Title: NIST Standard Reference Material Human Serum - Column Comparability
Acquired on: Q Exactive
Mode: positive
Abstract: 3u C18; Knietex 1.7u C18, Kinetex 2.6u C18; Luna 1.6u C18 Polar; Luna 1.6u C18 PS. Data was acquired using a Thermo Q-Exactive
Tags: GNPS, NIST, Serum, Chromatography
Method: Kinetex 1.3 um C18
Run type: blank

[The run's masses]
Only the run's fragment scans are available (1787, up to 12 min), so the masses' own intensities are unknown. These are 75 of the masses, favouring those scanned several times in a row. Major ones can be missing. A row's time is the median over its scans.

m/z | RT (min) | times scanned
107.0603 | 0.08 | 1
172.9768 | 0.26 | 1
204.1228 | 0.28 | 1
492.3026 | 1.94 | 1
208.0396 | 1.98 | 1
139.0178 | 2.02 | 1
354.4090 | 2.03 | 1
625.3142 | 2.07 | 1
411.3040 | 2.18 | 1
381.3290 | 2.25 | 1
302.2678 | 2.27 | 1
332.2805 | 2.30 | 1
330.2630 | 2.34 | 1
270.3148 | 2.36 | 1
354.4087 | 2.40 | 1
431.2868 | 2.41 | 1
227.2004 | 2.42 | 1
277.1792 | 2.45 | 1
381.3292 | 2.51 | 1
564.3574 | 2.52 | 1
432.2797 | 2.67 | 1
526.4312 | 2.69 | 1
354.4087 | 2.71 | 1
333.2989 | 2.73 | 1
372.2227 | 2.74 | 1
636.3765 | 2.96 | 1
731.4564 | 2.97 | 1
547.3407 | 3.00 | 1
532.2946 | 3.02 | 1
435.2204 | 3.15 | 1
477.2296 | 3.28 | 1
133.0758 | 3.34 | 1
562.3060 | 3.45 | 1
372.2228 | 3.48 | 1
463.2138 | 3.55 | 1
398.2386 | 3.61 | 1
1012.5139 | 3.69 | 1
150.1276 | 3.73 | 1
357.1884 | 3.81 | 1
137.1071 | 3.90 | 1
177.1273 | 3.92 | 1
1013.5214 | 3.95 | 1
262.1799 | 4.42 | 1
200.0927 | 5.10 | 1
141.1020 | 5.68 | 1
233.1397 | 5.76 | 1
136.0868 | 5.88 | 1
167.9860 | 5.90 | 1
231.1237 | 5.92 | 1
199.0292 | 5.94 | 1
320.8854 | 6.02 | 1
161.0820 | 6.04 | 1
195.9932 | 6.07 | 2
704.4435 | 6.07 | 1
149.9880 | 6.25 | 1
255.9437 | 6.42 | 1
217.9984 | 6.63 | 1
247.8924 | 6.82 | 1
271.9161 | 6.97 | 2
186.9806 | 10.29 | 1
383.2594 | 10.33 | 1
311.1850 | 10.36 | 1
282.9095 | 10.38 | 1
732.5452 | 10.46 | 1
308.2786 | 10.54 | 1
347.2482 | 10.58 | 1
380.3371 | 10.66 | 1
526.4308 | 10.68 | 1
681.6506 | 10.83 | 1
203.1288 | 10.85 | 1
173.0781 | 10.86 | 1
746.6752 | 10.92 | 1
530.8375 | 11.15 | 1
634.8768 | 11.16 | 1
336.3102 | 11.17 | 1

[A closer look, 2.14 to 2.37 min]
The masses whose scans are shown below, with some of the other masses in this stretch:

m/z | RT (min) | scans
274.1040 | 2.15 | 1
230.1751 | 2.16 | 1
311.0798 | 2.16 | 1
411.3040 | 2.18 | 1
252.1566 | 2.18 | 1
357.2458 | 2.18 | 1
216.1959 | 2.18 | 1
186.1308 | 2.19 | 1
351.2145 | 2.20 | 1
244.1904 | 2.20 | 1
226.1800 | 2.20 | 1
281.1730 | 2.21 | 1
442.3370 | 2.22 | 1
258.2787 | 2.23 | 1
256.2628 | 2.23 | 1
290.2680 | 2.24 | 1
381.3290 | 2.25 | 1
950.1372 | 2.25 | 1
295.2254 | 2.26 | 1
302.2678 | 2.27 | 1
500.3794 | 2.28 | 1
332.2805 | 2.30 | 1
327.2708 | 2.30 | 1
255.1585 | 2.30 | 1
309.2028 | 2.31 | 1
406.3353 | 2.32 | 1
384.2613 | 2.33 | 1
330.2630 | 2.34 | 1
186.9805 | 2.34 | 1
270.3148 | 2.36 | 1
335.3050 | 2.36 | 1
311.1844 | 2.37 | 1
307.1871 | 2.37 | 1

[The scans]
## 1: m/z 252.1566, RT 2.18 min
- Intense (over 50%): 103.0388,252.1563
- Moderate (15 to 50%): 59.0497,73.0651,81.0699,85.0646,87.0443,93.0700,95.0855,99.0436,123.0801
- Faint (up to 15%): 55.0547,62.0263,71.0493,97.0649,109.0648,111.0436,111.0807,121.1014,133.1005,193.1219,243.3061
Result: Ion C12H23NNaO3+, likely [M+Na]+ of C12H23NO3; structure open. Confidence 0.92. Class: Fatty Acyls. Another ion of the same compound would help confirm this.
Assigned peaks:
- 55.0547 = C4H7+
- 59.0497 = C3H7O+
- 71.0493 = C4H7O+
- 73.0651 = C4H9O+
- 81.0699 = C6H9+
- 85.0646 = C5H9O+
- 87.0443 = C4H7O2+
- 93.0700 = C7H9+
- 95.0855 = C7H11+
- 97.0649 = C6H9O+
- 99.0436 = C5H7O2+
- 103.0388 = C4H7O3+
- 109.0648 = C7H9O+
- 111.0436 = C6H7O2+
- 111.0807 = C7H11O+
- 121.1014 = C9H13+
- 123.0801 = C8H11O+
- 133.1005 = C10H13+
- 193.1219 = C12H17O2+
- 252.1563 = C12H23NNaO3+ precursor

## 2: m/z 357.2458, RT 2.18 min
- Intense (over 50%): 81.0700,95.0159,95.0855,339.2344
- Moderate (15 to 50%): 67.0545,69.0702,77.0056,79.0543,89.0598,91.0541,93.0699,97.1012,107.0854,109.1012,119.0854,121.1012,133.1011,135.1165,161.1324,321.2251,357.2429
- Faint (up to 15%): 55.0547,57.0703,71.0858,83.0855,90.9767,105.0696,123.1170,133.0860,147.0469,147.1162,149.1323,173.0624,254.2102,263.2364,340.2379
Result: Precursor loses H2O to 339.2344, 2 H2O to 321.2251. Ranked ion formulas (unconfirmed): C20H37O3S+ 0.61. If C20H37O3S+: assigned ions: 339.2344 C20H35O2S+, 321.2251 C20H33OS+, 263.2364 C18H31O+, 173.0624 C8H13O2S+, 161.1324 C12H17+, 149.1323 C11H17+, 147.1162 C11H15+, 147.0469 C6H11O2S+, 135.1165 C10H15+, 133.1011 C10H13+, 123.1170 C9H15+, 121.1012 C9H13+, 119.0854 C9H11+, 109.1012 C8H13+, 107.0854 C8H11+, 105.0696 C8H9+, 97.1012 C7H13+, 95.0855 C7H11+, 95.0159 C2H7O2S+, 93.0699 C7H9+, 91.0541 C7H7+, 83.0855 C6H11+, 81.0700 C6H9+, 79.0543 C6H7+, 77.0056 C2H5OS+, 71.0858 C5H11+, 69.0702 C5H9+, 67.0545 C5H7+, 57.0703 C4H9+, 55.0547 C4H7+. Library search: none.

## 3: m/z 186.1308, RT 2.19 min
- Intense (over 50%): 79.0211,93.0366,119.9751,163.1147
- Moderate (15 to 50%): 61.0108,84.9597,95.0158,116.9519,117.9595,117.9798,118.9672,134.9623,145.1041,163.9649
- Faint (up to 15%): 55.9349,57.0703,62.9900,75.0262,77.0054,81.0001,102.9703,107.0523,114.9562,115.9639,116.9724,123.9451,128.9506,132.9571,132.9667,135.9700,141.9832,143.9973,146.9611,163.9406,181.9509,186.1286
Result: By mass alone: 57.0703 C4H9+. Formula: undetermined. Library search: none.

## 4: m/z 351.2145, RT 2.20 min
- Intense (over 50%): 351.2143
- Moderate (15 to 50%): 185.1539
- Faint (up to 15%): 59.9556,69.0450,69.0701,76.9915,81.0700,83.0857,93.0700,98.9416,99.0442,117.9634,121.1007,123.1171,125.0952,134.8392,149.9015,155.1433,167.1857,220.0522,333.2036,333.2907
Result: Precursor loses H2O to 333.2036. By mass alone: 155.1433 C10H19O+, 123.1171 C9H15+, 121.1007 C9H13+, 99.0442 C5H7O2+, 93.0700 C7H9+, 83.0857 C6H11+, 81.0700 C6H9+, 69.0701 C5H9+, 69.0450 C3H5N2+. Formula: undetermined. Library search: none.

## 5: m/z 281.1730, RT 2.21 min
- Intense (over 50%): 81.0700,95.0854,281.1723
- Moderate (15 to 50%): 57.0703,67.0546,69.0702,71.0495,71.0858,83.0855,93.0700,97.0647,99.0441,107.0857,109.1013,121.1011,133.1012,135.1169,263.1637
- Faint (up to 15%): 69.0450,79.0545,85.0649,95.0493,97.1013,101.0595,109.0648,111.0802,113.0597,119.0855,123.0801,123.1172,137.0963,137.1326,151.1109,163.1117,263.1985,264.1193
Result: Ion C14H26NaO4+, likely [M+Na]+ of C14H26O4; structure open. Confidence 0.73.
Assigned peaks:
- 57.0703 = C4H9+
- 67.0546 = C5H7+
- 69.0702 = C5H9+
- 71.0495 = C4H7O+
- 71.0858 = C5H11+
- 79.0545 = C6H7+
- 81.0700 = C6H9+
- 83.0855 = C6H11+
- 85.0649 = C5H9O+
- 93.0700 = C7H9+
- 95.0493 = C6H7O+
- 95.0854 = C7H11+
- 97.0647 = C6H9O+
- 97.1013 = C7H13+
- 99.0441 = C5H7O2+
- 101.0595 = C5H9O2+
- 107.0857 = C8H11+
- 109.0648 = C7H9O+
- 109.1013 = C8H13+
- 111.0802 = C7H11O+
- 113.0597 = C6H9O2+
- 119.0855 = C9H11+
- 121.1011 = C9H13+
- 123.0801 = C8H11O+
- 123.1172 = C9H15+
- 133.1012 = C10H13+
- 135.1169 = C10H15+
- 137.0963 = C9H13O+
- 137.1326 = C10H17+
- 151.1109 = C10H15O+
- 163.1117 = C11H15O+
- 281.1723 = C14H26NaO4+ precursor
Ranked candidates for C14H26O4 [M+Na]+:
- Tetradecanedioic acid, O=C(O)CCCCCCCCCCCCC(=O)O: 17%
- none of these: 83%

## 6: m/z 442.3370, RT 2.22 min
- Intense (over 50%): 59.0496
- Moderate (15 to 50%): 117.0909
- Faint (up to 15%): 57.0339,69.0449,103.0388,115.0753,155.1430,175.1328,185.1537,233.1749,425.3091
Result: PPG (7), CC(O)COC(C)COC(C)COC(C)COC(C)COC(C)COC(C)CO or a close isomer (C21H44O8, [M+NH4]+). Confidence 0.96. Class: Organooxygen compounds.
Assigned peaks:
- 57.0339 = C3H5O+
- 59.0496 = C3H7O+
- 103.0388 = C4H7O3+
- 117.0909 = C6H13O2+
- 175.1328 = C9H19O3+
Ranked candidates for C21H44O8 [M+NH4]+:
- PPG (7), CC(O)COC(C)COC(C)COC(C)COC(C)COC(C)COC(C)CO: 43%
- CC(O)COCC(C)OCC(C)OCC(C)OCC(C)OCC(C)OCC(C)O: 3%
- none of these: 54%

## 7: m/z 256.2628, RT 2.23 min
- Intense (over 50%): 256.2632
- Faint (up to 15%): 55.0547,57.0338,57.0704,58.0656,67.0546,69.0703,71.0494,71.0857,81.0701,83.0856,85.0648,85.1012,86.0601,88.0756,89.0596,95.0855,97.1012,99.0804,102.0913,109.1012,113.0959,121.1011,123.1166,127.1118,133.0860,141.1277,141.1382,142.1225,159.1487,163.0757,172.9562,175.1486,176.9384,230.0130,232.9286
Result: Best ion formula, uncertain: C16H34NO+. A better scan would help confirm this. Confidence 0.87.
Assigned peaks:
- 55.0547 = C4H7+
- 57.0338 = C3H5O+
- 57.0704 = C4H9+
- 58.0656 = C3H8N+
- 67.0546 = C5H7+
- 69.0703 = C5H9+
- 71.0494 = C4H7O+
- 71.0857 = C5H11+
- 81.0701 = C6H9+
- 83.0856 = C6H11+
- 85.0648 = C5H9O+
- 85.1012 = C6H13+
- 86.0601 = C4H8NO+
- 88.0756 = C4H10NO+
- 95.0855 = C7H11+
- 97.1012 = C7H13+
- 99.0804 = C6H11O+
- 102.0913 = C5H12NO+
- 109.1012 = C8H13+
- 113.0959 = C7H13O+
- 121.1011 = C9H13+
- 123.1166 = C9H15+
- 127.1118 = C8H15O+
- 141.1277 = C9H17O+
- 142.1225 = C8H16NO+
- 256.2632 = C16H34NO+ precursor

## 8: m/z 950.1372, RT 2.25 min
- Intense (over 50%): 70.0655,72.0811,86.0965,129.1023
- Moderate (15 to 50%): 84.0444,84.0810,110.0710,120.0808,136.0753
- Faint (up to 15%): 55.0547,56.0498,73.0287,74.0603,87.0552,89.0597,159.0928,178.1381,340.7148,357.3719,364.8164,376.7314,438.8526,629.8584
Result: By mass alone: 136.0753 C8H10NO+, 129.1023 C6H13N2O+, 120.0808 C8H10N+, 110.0710 C5H8N3+, 89.0597 C4H9O2+, 87.0552 C3H7N2O+, 86.0965 C5H12N+, 84.0810 C5H10N+, 84.0444 C4H6NO+, 74.0603 C3H8NO+, 73.0287 C3H5O2+, 72.0811 C4H10N+, 70.0655 C4H8N+, 56.0498 C3H6N+, 55.0547 C4H7+. Formula: undetermined. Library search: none.

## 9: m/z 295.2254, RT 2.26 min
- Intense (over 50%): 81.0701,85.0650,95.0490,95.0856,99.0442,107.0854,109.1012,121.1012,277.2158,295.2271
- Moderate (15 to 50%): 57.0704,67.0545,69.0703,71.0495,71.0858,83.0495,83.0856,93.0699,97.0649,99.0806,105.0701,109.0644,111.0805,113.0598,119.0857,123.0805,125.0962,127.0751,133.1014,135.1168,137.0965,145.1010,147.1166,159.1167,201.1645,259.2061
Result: The ion is C18H31O3+. Confidence 1.00.
Assigned peaks:
- 57.0704 = C4H9+
- 67.0545 = C5H7+
- 69.0703 = C5H9+
- 71.0495 = C4H7O+
- 71.0858 = C5H11+
- 81.0701 = C6H9+
- 83.0495 = C5H7O+
- 83.0856 = C6H11+
- 85.0650 = C5H9O+
- 93.0699 = C7H9+
- 95.0490 = C6H7O+
- 95.0856 = C7H11+
- 97.0649 = C6H9O+
- 99.0442 = C5H7O2+
- 99.0806 = C6H11O+
- 105.0701 = C8H9+
- 107.0854 = C8H11+
- 109.0644 = C7H9O+
- 109.1012 = C8H13+
- 111.0805 = C7H11O+
- 113.0598 = C6H9O2+
- 119.0857 = C9H11+
- 121.1012 = C9H13+
- 123.0805 = C8H11O+
- 125.0962 = C8H13O+
- 127.0751 = C7H11O2+
- 133.1014 = C10H13+
- 135.1168 = C10H15+
- 137.0965 = C9H13O+
- 145.1010 = C11H13+
- 147.1166 = C11H15+
- 159.1167 = C12H15+
- 201.1645 = C15H21+
- 259.2061 = C18H27O+
- 277.2158 = C18H29O2+
- 295.2271 = C18H31O3+ precursor

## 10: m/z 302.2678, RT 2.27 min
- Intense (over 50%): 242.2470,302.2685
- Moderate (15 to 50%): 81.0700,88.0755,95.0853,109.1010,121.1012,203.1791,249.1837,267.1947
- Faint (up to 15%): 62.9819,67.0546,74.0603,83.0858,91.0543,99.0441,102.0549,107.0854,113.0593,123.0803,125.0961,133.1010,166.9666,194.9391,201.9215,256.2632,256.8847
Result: Precursor loses C2H4O2 to 242.2470. Ranked ion formulas (unconfirmed): C17H36NO3+ 0.63. Top candidate: [M+H]+ of C17H35NO3. If C17H36NO3+: fragments: 256.2632 C16H34NO+, 242.2470 C15H32NO+, 203.1791 C15H23+, 133.1010 C10H13+, 125.0961 C8H13O+, 123.0803 C8H11O+, 121.1012 C9H13+, 113.0593 C6H9O2+, 109.1010 C8H13+, 107.0854 C8H11+, 102.0549 C4H8NO2+, 99.0441 C5H7O2+, 95.0853 C7H11+, 91.0543 C7H7+, 88.0755 C4H10NO+, 83.0858 C6H11+, 81.0700 C6H9+, 74.0603 C3H8NO+, 67.0546 C5H7+. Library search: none.

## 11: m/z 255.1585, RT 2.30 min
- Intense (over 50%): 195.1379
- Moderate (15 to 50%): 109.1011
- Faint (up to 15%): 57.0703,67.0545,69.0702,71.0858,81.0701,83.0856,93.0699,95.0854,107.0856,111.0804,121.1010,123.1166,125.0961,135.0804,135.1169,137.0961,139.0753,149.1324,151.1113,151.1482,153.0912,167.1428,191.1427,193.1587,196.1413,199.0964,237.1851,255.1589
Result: The ion is C14H23O4+. Confidence 0.99.
Assigned peaks:
- 57.0703 = C4H9+
- 81.0701 = C6H9+
- 83.0856 = C6H11+
- 95.0854 = C7H11+
- 109.1011 = C8H13+
- 111.0804 = C7H11O+
- 125.0961 = C8H13O+
- 137.0961 = C9H13O+
- 139.0753 = C8H11O2+
- 149.1324 = C11H17+
- 151.1482 = C11H19+
- 167.1428 = C11H19O+
- 193.1587 = C13H21O+
- 195.1379 = C12H19O2+
- 255.1589 = C14H23O4+ precursor

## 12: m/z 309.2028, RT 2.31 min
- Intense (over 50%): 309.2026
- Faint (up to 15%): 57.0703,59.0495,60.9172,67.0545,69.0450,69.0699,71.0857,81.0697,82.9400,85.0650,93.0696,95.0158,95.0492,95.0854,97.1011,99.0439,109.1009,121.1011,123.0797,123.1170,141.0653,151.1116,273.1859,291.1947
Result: Best ion formula, uncertain: C16H30NaO4+. The call may need more than this one scan. Confidence 0.67.
Assigned peaks:
- 57.0703 = C4H9+
- 59.0495 = C3H7O+
- 67.0545 = C5H7+
- 69.0699 = C5H9+
- 71.0857 = C5H11+
- 81.0697 = C6H9+
- 85.0650 = C5H9O+
- 93.0696 = C7H9+
- 95.0492 = C6H7O+
- 95.0854 = C7H11+
- 97.1011 = C7H13+
- 99.0439 = C5H7O2+
- 109.1009 = C8H13+
- 121.1011 = C9H13+
- 123.0797 = C8H11O+
- 123.1170 = C9H15+
- 151.1116 = C10H15O+
- 309.2026 = C16H30NaO4+ precursor

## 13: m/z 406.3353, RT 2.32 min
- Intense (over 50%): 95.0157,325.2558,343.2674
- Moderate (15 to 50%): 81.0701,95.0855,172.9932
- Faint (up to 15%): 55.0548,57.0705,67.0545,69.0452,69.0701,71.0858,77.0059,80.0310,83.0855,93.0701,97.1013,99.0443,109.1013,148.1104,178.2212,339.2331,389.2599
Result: Best ion formula, uncertain: C22H48NO3S+. Confidence 0.53.
Assigned peaks:
- 55.0548 = C4H7+
- 57.0705 = C4H9+
- 67.0545 = C5H7+
- 69.0701 = C5H9+
- 71.0858 = C5H11+
- 77.0059 = C2H5OS+
- 81.0701 = C6H9+
- 83.0855 = C6H11+
- 93.0701 = C7H9+
- 95.0157 = C2H7O2S+
- 95.0855 = C7H11+
- 97.1013 = C7H13+
- 99.0443 = C5H7O2+
- 109.1013 = C8H13+
- 325.2558 = C20H37OS+
- 343.2674 = C20H39O2S+

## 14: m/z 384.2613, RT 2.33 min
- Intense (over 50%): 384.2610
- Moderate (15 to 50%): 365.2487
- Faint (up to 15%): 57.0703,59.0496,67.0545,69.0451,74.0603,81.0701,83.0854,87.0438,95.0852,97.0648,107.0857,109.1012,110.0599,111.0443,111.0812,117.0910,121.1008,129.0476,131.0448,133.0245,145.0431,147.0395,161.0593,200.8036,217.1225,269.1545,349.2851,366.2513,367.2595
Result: Precursor loses H2O to 366.2513. By mass alone: 121.1008 C9H13+, 117.0910 C6H13O2+, 111.0443 C6H7O2+, 110.0599 C6H8NO+, 109.1012 C8H13+, 107.0857 C8H11+, 97.0648 C6H9O+, 95.0852 C7H11+, 87.0438 C4H7O2+, 83.0854 C6H11+, 81.0701 C6H9+, 74.0603 C3H8NO+, 69.0451 C3H5N2+, 67.0545 C5H7+, 59.0496 C3H7O+, 57.0703 C4H9+. Formula: undetermined. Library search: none.

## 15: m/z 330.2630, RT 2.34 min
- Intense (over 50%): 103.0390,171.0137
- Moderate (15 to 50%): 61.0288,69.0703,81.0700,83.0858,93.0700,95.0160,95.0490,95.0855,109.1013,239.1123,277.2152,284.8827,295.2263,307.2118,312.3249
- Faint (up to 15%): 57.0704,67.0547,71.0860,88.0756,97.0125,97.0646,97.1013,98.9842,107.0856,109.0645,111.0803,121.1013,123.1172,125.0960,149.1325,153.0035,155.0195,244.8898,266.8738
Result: Ion C18H36NO4+, likely [M+NH4]+ of C18H32O4; structure open. Confidence 0.97.
Assigned peaks:
- 57.0704 = C4H9+
- 61.0288 = C2H5O2+
- 67.0547 = C5H7+
- 69.0703 = C5H9+
- 71.0860 = C5H11+
- 81.0700 = C6H9+
- 83.0858 = C6H11+
- 93.0700 = C7H9+
- 95.0490 = C6H7O+
- 95.0855 = C7H11+
- 97.0646 = C6H9O+
- 97.1013 = C7H13+
- 103.0390 = C4H7O3+
- 107.0856 = C8H11+
- 109.0645 = C7H9O+
- 109.1013 = C8H13+
- 111.0803 = C7H11O+
- 121.1013 = C9H13+
- 123.1172 = C9H15+
- 125.0960 = C8H13O+
- 149.1325 = C11H17+
- 277.2152 = C18H29O2+
- 295.2263 = C18H31O3+

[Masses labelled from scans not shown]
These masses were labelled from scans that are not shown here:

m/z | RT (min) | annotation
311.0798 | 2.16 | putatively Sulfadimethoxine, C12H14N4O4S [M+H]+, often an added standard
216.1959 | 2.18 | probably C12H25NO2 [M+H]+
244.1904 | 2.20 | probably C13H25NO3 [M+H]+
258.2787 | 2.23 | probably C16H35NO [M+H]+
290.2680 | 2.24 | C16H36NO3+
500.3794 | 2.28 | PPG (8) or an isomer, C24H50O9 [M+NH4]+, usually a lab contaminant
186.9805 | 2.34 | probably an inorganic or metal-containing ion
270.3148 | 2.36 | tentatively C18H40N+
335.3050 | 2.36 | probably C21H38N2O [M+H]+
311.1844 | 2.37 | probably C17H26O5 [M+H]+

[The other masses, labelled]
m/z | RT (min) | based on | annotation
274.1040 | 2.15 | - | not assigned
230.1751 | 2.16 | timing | probably [M+H]+ of the molecule that gives 252.1566 (C12H23NO3)
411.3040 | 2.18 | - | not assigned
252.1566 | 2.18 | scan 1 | probably C12H23NO3 [M+Na]+
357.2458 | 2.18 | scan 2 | not assigned
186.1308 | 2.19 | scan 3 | not assigned
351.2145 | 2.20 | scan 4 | not assigned
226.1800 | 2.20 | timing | probably [M+H-H2O]+ of the molecule that gives 244.1904 (C13H25NO3)
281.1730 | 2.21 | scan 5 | probably C14H26O4 [M+Na]+
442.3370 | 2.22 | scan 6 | PPG (7) or an isomer, C21H44O8 [M+NH4]+, usually a lab contaminant
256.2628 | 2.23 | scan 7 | tentatively C16H34NO+
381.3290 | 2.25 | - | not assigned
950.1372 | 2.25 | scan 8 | not assigned
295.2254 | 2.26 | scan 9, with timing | probably [M+H-H2O]+ of the molecule that gives 330.2630 (C18H32O4)
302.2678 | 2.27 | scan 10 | not assigned
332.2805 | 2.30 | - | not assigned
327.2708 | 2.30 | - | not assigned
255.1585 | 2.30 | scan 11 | C14H23O4+
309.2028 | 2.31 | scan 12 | tentatively C16H30NaO4+
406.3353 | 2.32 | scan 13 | tentatively C22H48NO3S+
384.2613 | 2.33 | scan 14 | not assigned
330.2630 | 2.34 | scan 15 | probably C18H32O4 [M+NH4]+
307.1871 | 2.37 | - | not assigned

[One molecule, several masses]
- At 2.18 min, 2 masses probably come from one molecule, C12H23NO3: 252.1566 [M+Na]+ and 230.1751 [M+H]+.
- At 2.20 min, 2 masses probably come from one molecule, C13H25NO3: 244.1904 [M+H]+ and 226.1800 [M+H-H2O]+.
- At 2.34 min, 2 masses probably come from one molecule, C18H32O4: 330.2630 [M+NH4]+ and 295.2254 [M+H-H2O]+.